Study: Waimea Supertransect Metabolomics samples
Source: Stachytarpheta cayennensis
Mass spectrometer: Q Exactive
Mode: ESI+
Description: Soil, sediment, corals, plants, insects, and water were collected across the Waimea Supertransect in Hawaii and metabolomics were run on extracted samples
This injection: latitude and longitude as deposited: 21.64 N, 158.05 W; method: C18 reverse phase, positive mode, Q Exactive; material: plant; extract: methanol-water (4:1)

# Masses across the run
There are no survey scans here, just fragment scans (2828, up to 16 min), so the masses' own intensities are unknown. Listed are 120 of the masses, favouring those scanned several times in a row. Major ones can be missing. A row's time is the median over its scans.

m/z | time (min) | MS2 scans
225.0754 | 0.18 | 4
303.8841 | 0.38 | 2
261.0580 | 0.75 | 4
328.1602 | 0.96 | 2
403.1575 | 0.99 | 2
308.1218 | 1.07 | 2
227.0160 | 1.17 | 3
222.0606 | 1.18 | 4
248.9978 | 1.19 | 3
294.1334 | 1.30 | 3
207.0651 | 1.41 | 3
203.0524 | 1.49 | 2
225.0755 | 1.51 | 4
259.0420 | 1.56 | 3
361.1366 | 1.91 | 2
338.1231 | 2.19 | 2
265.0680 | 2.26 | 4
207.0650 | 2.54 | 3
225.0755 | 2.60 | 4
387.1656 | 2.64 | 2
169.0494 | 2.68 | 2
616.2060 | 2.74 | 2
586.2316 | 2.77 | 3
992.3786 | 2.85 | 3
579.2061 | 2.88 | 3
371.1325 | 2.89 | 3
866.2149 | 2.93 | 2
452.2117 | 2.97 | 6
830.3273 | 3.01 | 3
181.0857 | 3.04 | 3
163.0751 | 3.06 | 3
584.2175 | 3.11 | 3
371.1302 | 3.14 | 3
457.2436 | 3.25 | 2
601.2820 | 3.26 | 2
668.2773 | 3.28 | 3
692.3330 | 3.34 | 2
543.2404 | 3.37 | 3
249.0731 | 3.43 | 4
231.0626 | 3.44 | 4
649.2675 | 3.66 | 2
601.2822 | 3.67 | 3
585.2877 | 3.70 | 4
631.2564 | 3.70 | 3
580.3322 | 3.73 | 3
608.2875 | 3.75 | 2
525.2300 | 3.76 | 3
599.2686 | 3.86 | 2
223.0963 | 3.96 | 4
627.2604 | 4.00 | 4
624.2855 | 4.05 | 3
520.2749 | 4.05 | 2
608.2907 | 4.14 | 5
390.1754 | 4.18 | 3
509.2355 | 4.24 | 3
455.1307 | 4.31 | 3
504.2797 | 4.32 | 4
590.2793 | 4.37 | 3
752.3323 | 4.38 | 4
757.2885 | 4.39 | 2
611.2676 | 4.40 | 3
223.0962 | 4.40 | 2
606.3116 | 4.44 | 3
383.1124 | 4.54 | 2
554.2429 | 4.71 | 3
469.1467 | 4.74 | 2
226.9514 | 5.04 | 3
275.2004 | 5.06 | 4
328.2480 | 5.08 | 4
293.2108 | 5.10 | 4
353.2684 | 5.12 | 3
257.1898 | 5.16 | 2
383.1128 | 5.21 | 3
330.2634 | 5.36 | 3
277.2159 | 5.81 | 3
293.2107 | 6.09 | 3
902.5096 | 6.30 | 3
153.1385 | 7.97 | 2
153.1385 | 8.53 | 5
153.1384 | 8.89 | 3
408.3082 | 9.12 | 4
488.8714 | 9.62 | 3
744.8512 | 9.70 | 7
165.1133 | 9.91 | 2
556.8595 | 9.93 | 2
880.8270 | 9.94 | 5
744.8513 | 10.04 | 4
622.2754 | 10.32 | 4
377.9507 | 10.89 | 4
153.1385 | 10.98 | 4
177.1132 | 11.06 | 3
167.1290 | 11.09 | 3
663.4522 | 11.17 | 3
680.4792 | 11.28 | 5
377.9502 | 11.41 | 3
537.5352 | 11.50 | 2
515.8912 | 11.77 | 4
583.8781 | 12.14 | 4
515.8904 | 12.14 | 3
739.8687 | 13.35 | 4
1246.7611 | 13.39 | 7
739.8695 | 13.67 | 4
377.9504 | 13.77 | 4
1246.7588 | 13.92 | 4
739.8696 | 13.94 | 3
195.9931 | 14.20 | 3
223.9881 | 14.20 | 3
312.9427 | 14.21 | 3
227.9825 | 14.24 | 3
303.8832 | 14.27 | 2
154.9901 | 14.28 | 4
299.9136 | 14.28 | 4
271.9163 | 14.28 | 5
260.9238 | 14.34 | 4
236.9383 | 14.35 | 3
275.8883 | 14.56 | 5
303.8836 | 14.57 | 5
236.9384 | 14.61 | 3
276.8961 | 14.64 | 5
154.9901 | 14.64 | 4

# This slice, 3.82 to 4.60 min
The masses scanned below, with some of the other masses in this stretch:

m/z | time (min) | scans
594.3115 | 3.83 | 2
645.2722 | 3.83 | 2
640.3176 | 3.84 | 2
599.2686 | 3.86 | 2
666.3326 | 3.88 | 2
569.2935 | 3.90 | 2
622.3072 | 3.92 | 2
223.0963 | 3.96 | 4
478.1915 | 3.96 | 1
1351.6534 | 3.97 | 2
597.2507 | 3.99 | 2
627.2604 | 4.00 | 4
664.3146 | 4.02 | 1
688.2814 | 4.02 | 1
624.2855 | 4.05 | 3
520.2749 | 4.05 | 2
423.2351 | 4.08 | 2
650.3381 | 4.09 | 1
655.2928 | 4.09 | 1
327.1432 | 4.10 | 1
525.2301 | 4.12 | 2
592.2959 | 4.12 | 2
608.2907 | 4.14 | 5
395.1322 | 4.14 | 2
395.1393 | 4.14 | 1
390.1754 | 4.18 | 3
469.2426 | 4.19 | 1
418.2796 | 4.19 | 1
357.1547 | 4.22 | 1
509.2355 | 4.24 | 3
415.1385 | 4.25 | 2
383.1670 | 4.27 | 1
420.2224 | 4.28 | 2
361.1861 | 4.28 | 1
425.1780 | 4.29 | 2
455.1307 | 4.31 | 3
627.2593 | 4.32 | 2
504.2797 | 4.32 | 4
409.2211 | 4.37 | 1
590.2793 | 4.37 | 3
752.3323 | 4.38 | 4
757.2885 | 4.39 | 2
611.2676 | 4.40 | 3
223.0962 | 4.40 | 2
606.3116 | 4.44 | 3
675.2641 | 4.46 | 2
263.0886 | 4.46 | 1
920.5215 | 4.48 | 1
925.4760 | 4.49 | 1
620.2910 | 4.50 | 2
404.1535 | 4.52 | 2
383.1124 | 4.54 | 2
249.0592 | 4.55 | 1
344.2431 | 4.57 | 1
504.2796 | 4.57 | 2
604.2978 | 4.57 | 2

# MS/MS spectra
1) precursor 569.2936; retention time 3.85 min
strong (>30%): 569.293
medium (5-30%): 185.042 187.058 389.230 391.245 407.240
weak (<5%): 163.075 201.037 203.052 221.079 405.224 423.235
C27H46NaO11+; most likely C27H46O11 as [M+Na]+. No structure assigned.

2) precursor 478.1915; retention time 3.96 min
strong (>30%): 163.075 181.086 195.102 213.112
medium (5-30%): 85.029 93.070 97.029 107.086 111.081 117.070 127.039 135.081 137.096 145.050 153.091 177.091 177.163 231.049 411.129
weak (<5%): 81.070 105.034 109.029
C20H32NO12+; most likely C20H28O12 as [M+NH4]+. No structure assigned. Likely class: Prenol lipids.
Chance of each structure for C20H28O12 [M+NH4]+:
- 22% COC(=O)C1=COC(OC2OC(COC(=O)CC(=O)O)C(O)C(O)C2O)C2C(C)CCC12 (in silico)
- 78% none of these

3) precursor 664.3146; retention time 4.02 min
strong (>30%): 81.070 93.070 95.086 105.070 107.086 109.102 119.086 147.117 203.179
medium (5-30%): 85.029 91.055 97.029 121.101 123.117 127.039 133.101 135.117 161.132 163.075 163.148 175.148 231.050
C30H50NO15+; most likely C30H46O15 as [M+NH4]+. No structure assigned.

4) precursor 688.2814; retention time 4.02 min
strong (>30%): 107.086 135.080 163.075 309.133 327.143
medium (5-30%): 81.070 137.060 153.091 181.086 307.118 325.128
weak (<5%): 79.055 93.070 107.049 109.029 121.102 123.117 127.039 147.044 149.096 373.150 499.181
C31H46NO16+; most likely C31H42O16 as [M+NH4]+. No structure assigned.

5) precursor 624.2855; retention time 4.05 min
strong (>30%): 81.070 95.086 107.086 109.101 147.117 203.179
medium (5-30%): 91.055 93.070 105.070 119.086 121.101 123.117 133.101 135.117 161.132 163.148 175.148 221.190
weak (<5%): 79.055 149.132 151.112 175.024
C27H46NO15+; most likely C27H42O15 as [M+NH4]+. No structure assigned.

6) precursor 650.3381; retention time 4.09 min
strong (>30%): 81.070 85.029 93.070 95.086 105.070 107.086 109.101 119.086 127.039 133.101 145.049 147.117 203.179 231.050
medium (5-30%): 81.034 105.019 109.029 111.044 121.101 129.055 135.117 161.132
C30H52NO14+; most likely C30H48O14 as [M+NH4]+. No structure assigned.

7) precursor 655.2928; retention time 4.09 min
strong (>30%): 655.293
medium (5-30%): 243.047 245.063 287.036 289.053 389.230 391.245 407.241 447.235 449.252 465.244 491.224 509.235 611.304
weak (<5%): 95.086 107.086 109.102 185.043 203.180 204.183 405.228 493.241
Elutes with scan 6, and together they fit one molecule, C30H48O14, as [M+NH4]+ there and [M+Na]+ here. That would make the ion C30H48NaO14+.

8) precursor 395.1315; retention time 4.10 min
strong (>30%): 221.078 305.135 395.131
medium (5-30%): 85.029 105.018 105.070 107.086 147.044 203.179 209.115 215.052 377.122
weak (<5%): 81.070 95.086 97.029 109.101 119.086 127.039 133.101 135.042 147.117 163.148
C17H24NaO9+; most likely C17H24O9 as [M+Na]+. No structure assigned.

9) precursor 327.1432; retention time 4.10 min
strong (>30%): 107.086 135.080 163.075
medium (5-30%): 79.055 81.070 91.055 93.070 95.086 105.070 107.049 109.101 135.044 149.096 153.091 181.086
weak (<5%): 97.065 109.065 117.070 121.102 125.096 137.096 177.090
Composition C16H23O7+; not identified further.

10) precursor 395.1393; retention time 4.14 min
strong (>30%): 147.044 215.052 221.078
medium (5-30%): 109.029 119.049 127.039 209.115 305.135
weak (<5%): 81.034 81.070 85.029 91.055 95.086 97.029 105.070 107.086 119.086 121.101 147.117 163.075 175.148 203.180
Small ions: 127.039 C6H7O3+, 109.029 C6H5O2+.

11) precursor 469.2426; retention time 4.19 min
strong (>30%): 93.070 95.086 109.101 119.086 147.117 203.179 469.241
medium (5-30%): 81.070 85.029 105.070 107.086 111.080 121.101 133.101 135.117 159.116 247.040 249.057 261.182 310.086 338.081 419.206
Best ion formula, uncertain: C24H37O9+. This ion alone may not settle the call.

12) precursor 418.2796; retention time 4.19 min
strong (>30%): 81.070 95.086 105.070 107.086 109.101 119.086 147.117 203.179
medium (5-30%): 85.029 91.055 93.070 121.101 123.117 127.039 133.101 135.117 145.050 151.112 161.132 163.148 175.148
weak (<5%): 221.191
C21H40NO7+; most likely C21H36O7 as [M+NH4]+. No structure assigned. Likely class: Prenol lipids.

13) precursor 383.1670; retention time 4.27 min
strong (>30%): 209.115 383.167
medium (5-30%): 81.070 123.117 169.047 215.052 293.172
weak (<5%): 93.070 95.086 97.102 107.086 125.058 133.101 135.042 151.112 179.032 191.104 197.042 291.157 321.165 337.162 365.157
C17H28NaO8+; most likely C17H28O8 as [M+Na]+. No structure assigned.

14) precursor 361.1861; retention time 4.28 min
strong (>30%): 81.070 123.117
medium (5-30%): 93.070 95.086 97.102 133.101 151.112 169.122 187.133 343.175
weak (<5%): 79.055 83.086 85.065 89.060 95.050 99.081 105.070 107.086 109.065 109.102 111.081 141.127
Appears at about the same time as scan 13, and the two masses fit one molecule, C17H28O8, as [M+Na]+ there and [M+H]+ here. The ion is then C17H29O8+.

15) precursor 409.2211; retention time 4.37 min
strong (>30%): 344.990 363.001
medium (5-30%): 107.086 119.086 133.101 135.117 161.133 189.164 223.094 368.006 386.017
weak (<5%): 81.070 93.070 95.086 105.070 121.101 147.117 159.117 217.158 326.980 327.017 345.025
Small ions: 161.133 C12H17+, 135.117 C10H15+, 133.101 C10H13+, 119.086 C9H11+, 107.086 C8H11+.

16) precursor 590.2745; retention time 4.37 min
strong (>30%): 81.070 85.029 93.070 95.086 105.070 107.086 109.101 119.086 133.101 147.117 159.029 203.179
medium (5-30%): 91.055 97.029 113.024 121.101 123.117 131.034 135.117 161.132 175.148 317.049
Small ions: 147.117 C11H15+, 109.101 C8H13+, 107.086 C8H11+, 105.070 C8H9+, 95.086 C7H11+. Tentative formulas, best first: C34H40NO8+, score 0.64.

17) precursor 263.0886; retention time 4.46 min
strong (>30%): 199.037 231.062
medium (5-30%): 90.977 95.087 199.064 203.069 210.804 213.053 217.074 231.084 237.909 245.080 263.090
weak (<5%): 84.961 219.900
Composition C12H16NaO5+; not identified further. This ion alone may not settle the call.

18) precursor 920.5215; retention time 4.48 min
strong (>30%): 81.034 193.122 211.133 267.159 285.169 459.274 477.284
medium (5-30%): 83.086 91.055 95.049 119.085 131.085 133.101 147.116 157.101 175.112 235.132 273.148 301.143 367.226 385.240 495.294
Best ion formula, uncertain: C45H78NO18+.

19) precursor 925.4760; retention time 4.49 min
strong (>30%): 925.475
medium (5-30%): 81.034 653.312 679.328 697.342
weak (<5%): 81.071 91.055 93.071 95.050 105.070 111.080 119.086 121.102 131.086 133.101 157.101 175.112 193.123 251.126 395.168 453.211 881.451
Small ions: 157.101 C12H13+, 93.071 C7H9+, 91.055 C7H7+, 81.071 C6H9+, 81.034 C5H5O+. Commonly read as 91.055 (benzyl or tropylium), though other structures fit.

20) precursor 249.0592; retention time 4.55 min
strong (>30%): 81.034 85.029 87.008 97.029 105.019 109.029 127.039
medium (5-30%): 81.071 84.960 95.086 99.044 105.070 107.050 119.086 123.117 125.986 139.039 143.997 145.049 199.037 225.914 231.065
Composition C9H13O8+; not identified further.
Chance of each structure:
- 21% O=C(O)CC(=O)OCC1OC(O)C(O)C(O)C1O as [M+H-H2O]+
- 3% O=C1CC(=O)OC2C(O)C(O)OC(CO1)C2O as [M+H]+
- 76% none of these

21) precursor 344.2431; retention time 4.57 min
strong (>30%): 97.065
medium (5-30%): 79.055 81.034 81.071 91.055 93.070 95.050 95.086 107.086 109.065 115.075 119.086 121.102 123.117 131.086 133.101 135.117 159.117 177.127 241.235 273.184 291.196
C18H34NO5+; most likely C18H30O5 as [M+NH4]+. No structure assigned.

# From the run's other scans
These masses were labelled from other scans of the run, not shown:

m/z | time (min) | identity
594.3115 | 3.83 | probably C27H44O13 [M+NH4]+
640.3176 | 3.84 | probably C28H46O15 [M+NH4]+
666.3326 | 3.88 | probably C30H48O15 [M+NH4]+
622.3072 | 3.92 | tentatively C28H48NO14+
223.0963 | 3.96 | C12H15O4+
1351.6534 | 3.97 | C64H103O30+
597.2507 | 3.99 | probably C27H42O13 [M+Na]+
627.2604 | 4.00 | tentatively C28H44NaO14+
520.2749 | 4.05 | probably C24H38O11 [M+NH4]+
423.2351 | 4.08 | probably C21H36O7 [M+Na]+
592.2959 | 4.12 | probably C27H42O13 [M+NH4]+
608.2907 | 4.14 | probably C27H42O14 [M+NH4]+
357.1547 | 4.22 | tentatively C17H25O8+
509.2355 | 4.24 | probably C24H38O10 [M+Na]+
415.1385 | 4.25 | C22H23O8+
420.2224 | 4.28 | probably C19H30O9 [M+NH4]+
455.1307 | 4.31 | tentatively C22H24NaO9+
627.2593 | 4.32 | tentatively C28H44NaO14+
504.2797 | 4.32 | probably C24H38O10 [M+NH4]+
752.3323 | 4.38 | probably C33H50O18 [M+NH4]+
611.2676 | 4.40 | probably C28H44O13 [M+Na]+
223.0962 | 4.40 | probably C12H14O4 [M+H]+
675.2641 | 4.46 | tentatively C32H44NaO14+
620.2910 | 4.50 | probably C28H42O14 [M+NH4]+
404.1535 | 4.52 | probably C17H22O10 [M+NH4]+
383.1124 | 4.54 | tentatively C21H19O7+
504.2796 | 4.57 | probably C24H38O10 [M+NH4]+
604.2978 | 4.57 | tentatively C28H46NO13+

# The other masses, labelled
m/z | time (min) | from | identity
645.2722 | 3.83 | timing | probably [M+Na]+ of the molecule that gives 640.3176 (C28H46O15)
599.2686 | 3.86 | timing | probably [M+Na]+ of the molecule that gives 594.3115 (C27H44O13)
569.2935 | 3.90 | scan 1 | probably C27H46O11 [M+Na]+
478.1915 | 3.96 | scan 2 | probably C20H28O12 [M+NH4]+
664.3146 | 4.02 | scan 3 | probably C30H46O15 [M+NH4]+
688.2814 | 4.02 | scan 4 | probably C31H42O16 [M+NH4]+
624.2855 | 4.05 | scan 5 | probably C27H42O15 [M+NH4]+
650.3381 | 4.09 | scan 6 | probably C30H48O14 [M+NH4]+
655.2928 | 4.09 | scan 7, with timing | probably [M+Na]+ of the molecule that gives 650.3381 (C30H48O14)
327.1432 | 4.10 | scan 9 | C16H23O7+
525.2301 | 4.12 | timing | probably [M+Na]+ of the molecule that gives 520.2749 (C24H38O11)
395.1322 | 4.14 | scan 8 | probably C17H24O9 [M+Na]+
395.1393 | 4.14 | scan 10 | unknown
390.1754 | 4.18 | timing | probably [M+NH4]+ of the molecule that gives 395.1322 (C17H24O9)
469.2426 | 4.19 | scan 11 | tentatively C24H37O9+
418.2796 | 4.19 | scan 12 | probably C21H36O7 [M+NH4]+
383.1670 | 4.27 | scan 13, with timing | probably [M+Na]+ of the molecule that gives 361.1861 (C17H28O8)
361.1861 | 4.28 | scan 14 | probably C17H28O8 [M+H]+
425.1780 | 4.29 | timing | probably [M+Na]+ of the molecule that gives 420.2224 (C19H30O9)
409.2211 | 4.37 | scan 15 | unknown
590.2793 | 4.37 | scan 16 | unknown
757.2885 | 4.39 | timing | probably [M+Na]+ of the molecule that gives 752.3323 (C33H50O18)
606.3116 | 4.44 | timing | probably [M+NH4]+ of the molecule that gives 611.2676 (C28H44O13)
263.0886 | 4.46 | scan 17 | probably C12H16NaO5+
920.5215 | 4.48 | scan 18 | tentatively C45H78NO18+
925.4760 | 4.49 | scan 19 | unknown
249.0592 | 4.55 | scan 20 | C9H13O8+
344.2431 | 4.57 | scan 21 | probably C18H30O5 [M+NH4]+

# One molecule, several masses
- At 3.83 min, 2 masses probably come from one molecule, C27H44O13: 594.3115 [M+NH4]+ and 599.2686 [M+Na]+.
- At 3.84 min, 2 masses probably come from one molecule, C28H46O15: 640.3176 [M+NH4]+ and 645.2722 [M+Na]+.
- At 4.05 min, 2 masses probably come from one molecule, C24H38O11: 520.2749 [M+NH4]+ and 525.2301 [M+Na]+.
- At 4.09 min, 2 masses probably come from one molecule, C30H48O14: 650.3381 [M+NH4]+ and 655.2928 [M+Na]+.
- At 4.14 min, 2 masses probably come from one molecule, C17H24O9: 395.1322 [M+Na]+ and 390.1754 [M+NH4]+.
- At 4.28 min, 2 masses probably come from one molecule, C19H30O9: 420.2224 [M+NH4]+ and 425.1780 [M+Na]+.
- At 4.28 min, 2 masses probably come from one molecule, C17H28O8: 361.1861 [M+H]+ and 383.1670 [M+Na]+.
- At 4.38 min, 2 masses probably come from one molecule, C33H50O18: 752.3323 [M+NH4]+ and 757.2885 [M+Na]+.
- At 4.40 min, 2 masses probably come from one molecule, C28H44O13: 611.2676 [M+Na]+ and 606.3116 [M+NH4]+.